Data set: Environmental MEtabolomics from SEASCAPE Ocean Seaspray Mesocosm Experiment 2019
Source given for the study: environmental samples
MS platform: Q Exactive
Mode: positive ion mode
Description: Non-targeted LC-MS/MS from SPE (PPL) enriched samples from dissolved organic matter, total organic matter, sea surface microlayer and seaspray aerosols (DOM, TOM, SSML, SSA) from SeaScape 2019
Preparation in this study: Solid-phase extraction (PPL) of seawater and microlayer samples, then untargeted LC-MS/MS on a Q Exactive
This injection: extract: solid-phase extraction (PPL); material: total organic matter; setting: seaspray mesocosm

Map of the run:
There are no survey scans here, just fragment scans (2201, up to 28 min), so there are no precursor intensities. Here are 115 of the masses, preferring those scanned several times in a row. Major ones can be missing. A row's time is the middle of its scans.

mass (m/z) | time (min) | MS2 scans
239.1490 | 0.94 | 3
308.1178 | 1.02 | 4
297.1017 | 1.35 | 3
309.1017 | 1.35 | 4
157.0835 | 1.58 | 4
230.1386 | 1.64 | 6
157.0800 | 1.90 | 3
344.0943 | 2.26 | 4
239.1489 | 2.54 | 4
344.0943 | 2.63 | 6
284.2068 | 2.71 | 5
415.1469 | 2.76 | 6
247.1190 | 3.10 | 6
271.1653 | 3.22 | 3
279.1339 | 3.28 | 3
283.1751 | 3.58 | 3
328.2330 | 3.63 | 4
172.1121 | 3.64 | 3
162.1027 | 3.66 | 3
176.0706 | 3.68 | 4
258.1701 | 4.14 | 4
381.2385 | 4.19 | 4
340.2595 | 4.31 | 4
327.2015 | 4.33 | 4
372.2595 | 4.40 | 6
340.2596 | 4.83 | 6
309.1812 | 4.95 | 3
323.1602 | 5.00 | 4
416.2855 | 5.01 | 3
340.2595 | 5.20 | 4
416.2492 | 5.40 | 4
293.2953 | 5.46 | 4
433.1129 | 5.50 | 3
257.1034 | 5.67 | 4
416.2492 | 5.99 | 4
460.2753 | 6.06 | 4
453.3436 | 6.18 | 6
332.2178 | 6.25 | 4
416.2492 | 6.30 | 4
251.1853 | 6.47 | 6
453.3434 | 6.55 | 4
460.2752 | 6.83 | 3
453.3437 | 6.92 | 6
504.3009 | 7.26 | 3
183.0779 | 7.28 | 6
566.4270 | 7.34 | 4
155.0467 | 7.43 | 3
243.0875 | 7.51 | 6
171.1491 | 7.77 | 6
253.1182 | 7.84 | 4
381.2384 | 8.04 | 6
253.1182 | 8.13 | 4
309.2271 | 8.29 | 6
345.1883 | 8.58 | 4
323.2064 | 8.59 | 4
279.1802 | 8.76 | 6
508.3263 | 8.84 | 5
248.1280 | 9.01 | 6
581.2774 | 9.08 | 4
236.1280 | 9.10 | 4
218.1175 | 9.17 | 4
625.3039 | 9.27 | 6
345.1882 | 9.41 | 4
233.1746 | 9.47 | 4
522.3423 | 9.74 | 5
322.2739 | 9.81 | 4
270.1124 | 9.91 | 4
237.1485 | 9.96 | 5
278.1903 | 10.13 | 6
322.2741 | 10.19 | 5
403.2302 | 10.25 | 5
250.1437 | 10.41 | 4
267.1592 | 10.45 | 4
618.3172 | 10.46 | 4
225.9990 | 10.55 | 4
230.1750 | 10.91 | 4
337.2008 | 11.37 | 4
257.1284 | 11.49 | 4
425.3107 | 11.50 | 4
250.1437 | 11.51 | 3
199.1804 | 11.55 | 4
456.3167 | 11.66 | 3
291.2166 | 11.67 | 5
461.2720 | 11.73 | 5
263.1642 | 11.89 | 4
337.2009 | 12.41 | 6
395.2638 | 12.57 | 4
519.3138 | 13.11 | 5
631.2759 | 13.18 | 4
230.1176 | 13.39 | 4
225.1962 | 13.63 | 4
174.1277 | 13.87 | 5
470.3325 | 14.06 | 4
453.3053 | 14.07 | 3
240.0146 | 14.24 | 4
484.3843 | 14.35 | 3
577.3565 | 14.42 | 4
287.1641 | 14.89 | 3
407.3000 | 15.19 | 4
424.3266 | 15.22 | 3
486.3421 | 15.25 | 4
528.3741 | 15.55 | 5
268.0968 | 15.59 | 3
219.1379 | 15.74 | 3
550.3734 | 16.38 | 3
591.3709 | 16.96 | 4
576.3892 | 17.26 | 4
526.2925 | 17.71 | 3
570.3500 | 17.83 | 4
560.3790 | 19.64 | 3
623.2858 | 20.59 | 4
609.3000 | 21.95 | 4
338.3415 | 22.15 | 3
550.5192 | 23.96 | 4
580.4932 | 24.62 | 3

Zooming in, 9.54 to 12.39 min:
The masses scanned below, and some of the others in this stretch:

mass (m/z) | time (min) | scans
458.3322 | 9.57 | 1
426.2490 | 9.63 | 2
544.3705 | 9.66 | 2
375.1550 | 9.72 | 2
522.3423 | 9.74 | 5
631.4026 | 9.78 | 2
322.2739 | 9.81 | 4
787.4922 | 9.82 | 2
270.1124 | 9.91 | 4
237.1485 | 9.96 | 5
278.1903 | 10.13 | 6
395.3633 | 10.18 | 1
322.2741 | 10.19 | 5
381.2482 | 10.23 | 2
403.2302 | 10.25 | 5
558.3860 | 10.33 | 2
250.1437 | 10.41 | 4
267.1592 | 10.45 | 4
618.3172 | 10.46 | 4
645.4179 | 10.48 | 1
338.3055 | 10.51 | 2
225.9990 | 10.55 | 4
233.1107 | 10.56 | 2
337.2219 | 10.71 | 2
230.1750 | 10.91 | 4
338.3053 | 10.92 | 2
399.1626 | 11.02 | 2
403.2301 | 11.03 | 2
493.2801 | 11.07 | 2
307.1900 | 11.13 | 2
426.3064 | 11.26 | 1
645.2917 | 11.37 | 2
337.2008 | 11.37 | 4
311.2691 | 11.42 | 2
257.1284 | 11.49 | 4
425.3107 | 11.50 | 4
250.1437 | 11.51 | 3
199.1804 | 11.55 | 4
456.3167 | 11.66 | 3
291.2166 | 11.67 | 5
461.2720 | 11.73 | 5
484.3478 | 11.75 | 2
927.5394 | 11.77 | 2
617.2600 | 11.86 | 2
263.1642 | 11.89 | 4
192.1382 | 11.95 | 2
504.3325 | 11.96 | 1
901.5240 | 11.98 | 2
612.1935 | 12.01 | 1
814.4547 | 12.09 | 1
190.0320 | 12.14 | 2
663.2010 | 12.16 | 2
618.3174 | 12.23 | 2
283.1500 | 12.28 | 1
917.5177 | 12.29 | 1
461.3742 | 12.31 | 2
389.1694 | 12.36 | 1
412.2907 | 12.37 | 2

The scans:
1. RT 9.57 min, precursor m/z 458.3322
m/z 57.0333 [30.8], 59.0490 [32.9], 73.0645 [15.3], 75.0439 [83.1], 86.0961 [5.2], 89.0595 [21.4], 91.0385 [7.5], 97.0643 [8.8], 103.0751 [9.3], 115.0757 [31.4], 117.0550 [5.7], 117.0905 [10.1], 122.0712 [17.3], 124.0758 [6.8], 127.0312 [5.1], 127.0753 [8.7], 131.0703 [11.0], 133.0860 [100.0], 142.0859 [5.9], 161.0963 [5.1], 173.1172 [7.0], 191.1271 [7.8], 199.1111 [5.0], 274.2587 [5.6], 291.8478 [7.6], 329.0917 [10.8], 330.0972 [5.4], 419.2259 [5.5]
Ion C21H48NO9+, likely [M+NH4]+ of C21H44O9; structure open. (p = 0.88).
Structure candidates for C21H44O9 [M+NH4]+, most likely first: CC(O)COC(C)COCC(COCC(C)OCC(C)O)OCC(C)OCC(C)O: 18%; CC(CO)OCC(C)OCC(C)OCC(C)OCC(C)OCC(C)OCC(O)CO: 11%; other: 71%

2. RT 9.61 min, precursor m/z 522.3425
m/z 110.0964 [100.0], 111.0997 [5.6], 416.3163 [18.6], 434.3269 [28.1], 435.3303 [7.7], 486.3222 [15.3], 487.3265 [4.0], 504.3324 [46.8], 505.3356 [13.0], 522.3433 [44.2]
Best ion formula, uncertain: C29H48NO7+. (p = 0.70)

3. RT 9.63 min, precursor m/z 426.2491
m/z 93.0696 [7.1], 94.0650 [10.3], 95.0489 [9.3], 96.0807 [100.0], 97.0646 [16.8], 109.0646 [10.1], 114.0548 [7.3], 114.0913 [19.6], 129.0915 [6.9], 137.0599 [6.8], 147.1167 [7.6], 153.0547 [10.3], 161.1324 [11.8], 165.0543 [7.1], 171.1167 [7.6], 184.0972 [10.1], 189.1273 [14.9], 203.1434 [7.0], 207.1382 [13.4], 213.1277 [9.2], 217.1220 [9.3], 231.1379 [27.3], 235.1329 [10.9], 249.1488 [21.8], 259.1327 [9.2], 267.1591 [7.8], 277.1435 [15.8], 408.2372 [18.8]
The ion is C22H36NO7+. (p = 0.93)

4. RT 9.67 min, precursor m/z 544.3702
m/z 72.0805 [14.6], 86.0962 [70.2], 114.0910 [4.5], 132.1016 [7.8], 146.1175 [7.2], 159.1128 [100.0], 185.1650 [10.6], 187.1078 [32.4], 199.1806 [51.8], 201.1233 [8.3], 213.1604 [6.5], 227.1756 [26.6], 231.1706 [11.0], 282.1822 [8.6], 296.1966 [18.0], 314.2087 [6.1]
Ion C26H50N5O7+, likely [M+H]+ of C26H49N5O7; structure open. (p = 0.99) Class: Carboxylic acids and derivatives.

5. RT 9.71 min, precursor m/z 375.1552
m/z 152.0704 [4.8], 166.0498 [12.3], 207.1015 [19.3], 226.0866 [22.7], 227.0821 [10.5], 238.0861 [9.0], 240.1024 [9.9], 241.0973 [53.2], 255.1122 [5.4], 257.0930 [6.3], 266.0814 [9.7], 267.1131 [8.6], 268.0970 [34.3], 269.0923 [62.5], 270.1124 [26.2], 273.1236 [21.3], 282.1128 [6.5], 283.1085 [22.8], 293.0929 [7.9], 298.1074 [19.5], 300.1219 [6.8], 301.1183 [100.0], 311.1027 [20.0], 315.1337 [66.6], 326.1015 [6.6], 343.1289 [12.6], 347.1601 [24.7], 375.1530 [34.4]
Ion C19H23N2O6+, likely [M+H]+ of C19H22N2O6; structure open. (p = 0.92)

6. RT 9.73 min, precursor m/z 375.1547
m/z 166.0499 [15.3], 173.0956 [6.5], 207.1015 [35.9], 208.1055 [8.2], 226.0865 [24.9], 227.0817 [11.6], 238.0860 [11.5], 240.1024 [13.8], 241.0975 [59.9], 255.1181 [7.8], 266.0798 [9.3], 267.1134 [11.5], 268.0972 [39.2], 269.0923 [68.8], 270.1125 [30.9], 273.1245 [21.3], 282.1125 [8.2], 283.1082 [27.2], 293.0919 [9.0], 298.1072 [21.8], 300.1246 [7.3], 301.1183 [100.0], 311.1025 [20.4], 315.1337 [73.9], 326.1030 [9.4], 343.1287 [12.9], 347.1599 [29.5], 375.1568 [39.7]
Ion C19H23N2O6+, likely [M+H]+ of C19H22N2O6; structure open. (p = 0.92)

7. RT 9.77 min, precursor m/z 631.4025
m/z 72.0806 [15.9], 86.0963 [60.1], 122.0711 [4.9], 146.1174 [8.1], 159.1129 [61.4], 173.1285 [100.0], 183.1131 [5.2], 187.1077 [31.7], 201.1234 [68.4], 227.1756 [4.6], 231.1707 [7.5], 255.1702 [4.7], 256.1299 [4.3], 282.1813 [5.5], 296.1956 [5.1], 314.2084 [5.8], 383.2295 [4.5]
Ion C29H55N6O9+, likely [M+H]+ of C29H54N6O9; structure open. (p = 0.99) Class: Carboxylic acids and derivatives.

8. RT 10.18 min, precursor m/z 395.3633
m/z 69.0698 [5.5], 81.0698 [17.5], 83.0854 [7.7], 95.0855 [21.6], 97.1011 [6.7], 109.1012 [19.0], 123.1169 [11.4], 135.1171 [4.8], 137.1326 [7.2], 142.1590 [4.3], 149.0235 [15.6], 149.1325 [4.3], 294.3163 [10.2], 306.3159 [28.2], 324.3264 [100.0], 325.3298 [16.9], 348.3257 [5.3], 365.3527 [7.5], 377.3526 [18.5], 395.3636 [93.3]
Best ion formula, uncertain: C24H47N2O2+. (p = 0.81)

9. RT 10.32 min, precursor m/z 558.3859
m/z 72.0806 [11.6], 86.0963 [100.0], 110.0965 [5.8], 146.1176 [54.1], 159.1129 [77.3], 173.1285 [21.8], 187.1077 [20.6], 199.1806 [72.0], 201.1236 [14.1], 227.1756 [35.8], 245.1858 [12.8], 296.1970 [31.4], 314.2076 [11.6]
Ion C27H52N5O7+, likely [M+H]+ of C27H51N5O7; structure open. (p = 1.00)

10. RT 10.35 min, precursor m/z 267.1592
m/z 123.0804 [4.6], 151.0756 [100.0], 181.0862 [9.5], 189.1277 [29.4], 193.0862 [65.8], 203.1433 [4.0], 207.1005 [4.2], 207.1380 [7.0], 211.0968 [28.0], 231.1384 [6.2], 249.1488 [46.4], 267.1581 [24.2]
The ion is C15H23O4+. (p = 1.00)

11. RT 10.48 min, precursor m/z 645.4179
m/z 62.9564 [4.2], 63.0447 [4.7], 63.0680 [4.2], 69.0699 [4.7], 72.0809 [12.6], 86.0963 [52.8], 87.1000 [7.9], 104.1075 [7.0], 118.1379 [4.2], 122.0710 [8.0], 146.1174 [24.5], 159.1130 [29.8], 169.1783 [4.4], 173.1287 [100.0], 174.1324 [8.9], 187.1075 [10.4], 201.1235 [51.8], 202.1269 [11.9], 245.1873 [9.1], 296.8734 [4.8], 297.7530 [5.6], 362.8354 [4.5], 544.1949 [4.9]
Fragments with one fitting formula: 173.1287 C8H17N2O2+, 159.1130 C7H15N2O2+, 146.1174 C7H16NO2+, 86.0963 C5H12N+, 72.0809 C4H10N+. Possible markers: 86.0963 (leucine or isoleucine immonium). Formula candidates: C30H57N6O9+ 0.20. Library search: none.

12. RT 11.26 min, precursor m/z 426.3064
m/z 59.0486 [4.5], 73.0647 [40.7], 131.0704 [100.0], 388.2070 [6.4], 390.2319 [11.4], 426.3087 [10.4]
Fragments with one fitting formula: 131.0704 C6H11O3+, 73.0647 C4H9O+. Formula candidates: C20H44NO8+ 0.23. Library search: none.

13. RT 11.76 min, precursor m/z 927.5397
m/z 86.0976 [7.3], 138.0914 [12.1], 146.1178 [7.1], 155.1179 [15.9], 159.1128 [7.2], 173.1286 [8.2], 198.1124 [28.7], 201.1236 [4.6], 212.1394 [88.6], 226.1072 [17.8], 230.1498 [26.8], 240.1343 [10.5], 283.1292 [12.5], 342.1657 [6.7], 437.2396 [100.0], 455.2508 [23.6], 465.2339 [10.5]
Fragments with one fitting formula: 173.1286 C8H17N2O2+, 159.1128 C7H15N2O2+, 155.1179 C8H15N2O+, 146.1178 C7H16NO2+, 138.0914 C8H12NO+. No confident formula. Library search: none.

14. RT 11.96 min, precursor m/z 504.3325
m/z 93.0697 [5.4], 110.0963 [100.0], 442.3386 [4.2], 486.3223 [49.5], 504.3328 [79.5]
Neutral losses: H2O to 486.3223. Ion C29H46NO6+, likely [M+H]+ of C29H45NO6; structure open. (p = 0.89)

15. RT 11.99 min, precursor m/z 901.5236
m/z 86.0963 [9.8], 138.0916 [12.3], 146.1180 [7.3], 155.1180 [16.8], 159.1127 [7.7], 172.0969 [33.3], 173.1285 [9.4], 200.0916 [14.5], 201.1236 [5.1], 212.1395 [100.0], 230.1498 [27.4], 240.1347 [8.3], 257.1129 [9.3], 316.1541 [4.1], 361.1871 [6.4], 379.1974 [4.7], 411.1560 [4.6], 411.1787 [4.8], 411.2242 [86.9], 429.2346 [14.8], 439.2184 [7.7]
Fragments with one fitting formula: 173.1285 C8H17N2O2+, 172.0969 C8H14NO3+, 155.1180 C8H15N2O+, 138.0916 C8H12NO+, 86.0963 C5H12N+. No confident formula. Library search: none.

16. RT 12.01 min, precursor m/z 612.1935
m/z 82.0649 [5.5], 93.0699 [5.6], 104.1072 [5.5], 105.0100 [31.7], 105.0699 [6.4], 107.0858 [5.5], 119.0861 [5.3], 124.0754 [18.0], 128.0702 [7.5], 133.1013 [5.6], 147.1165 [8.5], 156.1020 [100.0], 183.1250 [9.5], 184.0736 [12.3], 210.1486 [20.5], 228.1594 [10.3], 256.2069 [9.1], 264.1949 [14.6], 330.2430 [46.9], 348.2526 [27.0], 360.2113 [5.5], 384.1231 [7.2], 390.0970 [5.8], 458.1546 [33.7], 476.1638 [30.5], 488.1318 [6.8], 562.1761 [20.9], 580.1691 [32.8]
Fragments with one fitting formula: 156.1020 C8H14NO2+, 147.1165 C11H15+, 128.0702 C6H10NO2+, 124.0754 C7H10NO+, 105.0699 C8H9+. No confident formula. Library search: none.

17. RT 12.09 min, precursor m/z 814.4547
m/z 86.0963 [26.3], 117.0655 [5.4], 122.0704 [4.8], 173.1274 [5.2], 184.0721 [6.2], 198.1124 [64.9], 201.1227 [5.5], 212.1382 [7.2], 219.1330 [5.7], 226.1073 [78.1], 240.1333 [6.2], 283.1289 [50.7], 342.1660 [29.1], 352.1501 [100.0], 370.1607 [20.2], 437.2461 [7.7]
Fragments with one fitting formula: 117.0655 C4H9N2O2+, 86.0963 C5H12N+. No confident formula. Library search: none.

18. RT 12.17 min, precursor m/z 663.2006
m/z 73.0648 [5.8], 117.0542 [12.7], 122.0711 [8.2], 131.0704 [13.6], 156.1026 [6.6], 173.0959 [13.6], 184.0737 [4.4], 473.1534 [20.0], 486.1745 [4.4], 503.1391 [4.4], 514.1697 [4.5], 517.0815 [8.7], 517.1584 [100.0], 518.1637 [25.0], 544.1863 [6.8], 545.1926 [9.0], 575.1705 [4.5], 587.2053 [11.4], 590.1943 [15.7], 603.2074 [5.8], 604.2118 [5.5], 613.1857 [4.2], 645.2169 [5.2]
Fragments with one fitting formula: 131.0704 C6H11O3+, 122.0711 C6H8N3+, 117.0542 C5H9O3+, 73.0648 C4H9O+. No confident formula. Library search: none.

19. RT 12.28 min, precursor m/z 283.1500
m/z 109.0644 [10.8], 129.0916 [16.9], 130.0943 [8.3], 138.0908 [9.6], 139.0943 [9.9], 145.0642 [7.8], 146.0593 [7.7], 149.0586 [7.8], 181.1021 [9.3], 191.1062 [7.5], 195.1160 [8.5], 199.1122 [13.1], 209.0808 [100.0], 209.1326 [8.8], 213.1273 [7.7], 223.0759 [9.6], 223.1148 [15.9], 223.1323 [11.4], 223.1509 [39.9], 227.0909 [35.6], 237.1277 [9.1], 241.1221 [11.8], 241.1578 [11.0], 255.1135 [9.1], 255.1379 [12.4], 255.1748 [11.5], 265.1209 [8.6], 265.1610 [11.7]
No confident formula. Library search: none.

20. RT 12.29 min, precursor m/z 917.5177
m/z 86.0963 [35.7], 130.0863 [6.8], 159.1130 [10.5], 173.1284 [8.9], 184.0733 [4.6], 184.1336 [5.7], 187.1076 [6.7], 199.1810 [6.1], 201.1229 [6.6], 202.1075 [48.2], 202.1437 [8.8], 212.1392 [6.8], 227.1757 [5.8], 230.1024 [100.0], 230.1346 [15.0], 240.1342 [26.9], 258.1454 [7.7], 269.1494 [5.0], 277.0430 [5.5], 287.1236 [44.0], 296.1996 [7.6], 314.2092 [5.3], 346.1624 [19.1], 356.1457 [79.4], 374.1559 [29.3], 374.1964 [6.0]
Fragments with one fitting formula: 173.1284 C8H17N2O2+, 159.1130 C7H15N2O2+, 130.0863 C6H12NO2+, 86.0963 C5H12N+. No confident formula. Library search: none.

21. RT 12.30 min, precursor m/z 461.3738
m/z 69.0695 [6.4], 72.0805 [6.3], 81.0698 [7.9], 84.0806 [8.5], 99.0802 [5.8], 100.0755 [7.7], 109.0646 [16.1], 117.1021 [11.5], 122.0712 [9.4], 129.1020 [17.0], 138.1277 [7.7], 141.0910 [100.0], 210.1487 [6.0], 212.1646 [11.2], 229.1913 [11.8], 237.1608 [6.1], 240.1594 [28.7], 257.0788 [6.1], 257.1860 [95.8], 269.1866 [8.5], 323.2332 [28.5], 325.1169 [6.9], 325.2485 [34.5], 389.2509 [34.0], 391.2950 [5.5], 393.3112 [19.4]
Neutral losses: C5H8 to 393.3112. Fragments with one fitting formula: 141.0910 C8H13O2+, 129.1020 C6H13N2O+, 117.1021 C5H13N2O+, 109.0646 C7H9O+. Formula candidates: C28H49N2O3+ 0.67. Top candidate: [M+H]+ of C28H48N2O3. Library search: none.

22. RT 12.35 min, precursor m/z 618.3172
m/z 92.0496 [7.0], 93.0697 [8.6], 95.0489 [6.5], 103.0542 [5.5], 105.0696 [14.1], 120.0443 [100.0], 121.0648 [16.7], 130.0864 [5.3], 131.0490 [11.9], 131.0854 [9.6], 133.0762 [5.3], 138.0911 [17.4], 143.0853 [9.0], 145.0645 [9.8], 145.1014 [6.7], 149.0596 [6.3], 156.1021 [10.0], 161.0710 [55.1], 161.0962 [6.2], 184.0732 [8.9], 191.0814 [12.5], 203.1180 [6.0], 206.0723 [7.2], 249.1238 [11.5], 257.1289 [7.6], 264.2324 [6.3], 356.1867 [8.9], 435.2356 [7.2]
Ion C35H44N3O7+, likely [M+H]+ of C35H43N3O7; structure open. (p = 0.84)

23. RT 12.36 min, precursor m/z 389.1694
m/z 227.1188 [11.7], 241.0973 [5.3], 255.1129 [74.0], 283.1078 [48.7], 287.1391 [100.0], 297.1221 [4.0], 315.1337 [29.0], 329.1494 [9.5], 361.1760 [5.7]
Ion C20H25N2O6+, likely [M+H]+ of C20H24N2O6; structure open. (p = 0.89)

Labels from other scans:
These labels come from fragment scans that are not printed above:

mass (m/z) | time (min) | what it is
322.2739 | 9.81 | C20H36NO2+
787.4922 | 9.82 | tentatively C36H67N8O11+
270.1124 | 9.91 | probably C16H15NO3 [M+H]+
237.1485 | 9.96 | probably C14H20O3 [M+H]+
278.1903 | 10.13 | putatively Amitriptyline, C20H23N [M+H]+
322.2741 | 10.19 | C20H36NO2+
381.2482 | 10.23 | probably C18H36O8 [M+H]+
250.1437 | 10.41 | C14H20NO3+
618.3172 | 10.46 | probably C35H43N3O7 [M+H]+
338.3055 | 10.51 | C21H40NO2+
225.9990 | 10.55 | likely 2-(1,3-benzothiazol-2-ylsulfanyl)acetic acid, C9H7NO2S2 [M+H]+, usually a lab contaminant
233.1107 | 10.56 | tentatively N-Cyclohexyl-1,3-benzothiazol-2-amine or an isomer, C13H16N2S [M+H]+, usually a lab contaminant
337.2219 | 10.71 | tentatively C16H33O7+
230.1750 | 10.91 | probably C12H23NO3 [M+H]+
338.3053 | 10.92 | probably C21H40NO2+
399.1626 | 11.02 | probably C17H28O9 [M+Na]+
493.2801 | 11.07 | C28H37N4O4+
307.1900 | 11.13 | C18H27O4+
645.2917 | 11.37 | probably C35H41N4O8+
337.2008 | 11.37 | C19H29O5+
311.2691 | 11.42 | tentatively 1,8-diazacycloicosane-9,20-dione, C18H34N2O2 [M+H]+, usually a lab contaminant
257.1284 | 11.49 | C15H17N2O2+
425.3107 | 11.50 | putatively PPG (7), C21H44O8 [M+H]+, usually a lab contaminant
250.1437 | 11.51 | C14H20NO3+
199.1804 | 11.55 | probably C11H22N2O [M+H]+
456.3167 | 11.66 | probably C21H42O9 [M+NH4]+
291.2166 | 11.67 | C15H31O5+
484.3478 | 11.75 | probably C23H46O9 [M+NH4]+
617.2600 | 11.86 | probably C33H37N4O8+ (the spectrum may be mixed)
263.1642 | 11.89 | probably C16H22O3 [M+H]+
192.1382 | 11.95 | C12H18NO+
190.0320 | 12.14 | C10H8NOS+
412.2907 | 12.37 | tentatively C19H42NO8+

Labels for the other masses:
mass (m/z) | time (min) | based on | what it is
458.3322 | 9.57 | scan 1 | probably C21H44O9 [M+NH4]+
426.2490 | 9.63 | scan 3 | C22H36NO7+
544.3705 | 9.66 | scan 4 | probably C26H49N5O7 [M+H]+
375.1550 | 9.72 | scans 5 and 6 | probably C19H22N2O6 [M+H]+
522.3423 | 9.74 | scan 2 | tentatively C29H48NO7+
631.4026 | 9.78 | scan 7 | probably C29H54N6O9 [M+H]+
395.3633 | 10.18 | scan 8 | tentatively C24H47N2O2+
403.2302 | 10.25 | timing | probably [M+Na]+ of the molecule that gives 381.2482 (C18H36O8)
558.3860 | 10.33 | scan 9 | probably C27H51N5O7 [M+H]+
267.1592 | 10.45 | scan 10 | C15H23O4+
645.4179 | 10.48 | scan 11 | not assigned
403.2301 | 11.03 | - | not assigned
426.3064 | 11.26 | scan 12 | not assigned
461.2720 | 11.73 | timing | probably [M+Na]+ of the molecule that gives 456.3167 (C21H42O9)
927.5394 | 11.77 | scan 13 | not assigned
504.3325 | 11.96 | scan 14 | probably C29H45NO6 [M+H]+
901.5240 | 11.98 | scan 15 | not assigned
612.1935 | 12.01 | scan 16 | not assigned
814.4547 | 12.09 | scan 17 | not assigned
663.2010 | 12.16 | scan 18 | not assigned
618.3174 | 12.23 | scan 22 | probably C35H43N3O7 [M+H]+
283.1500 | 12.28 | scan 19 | not assigned
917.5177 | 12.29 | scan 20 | not assigned
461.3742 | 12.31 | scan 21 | not assigned
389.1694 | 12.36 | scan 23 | probably C20H24N2O6 [M+H]+

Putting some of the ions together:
- At 10.23 min, 2 masses probably come from one molecule, C18H36O8: 381.2482 [M+H]+ and 403.2302 [M+Na]+.
- At 11.66 min, 2 masses probably come from one molecule, C21H42O9: 456.3167 [M+NH4]+ and 461.2720 [M+Na]+.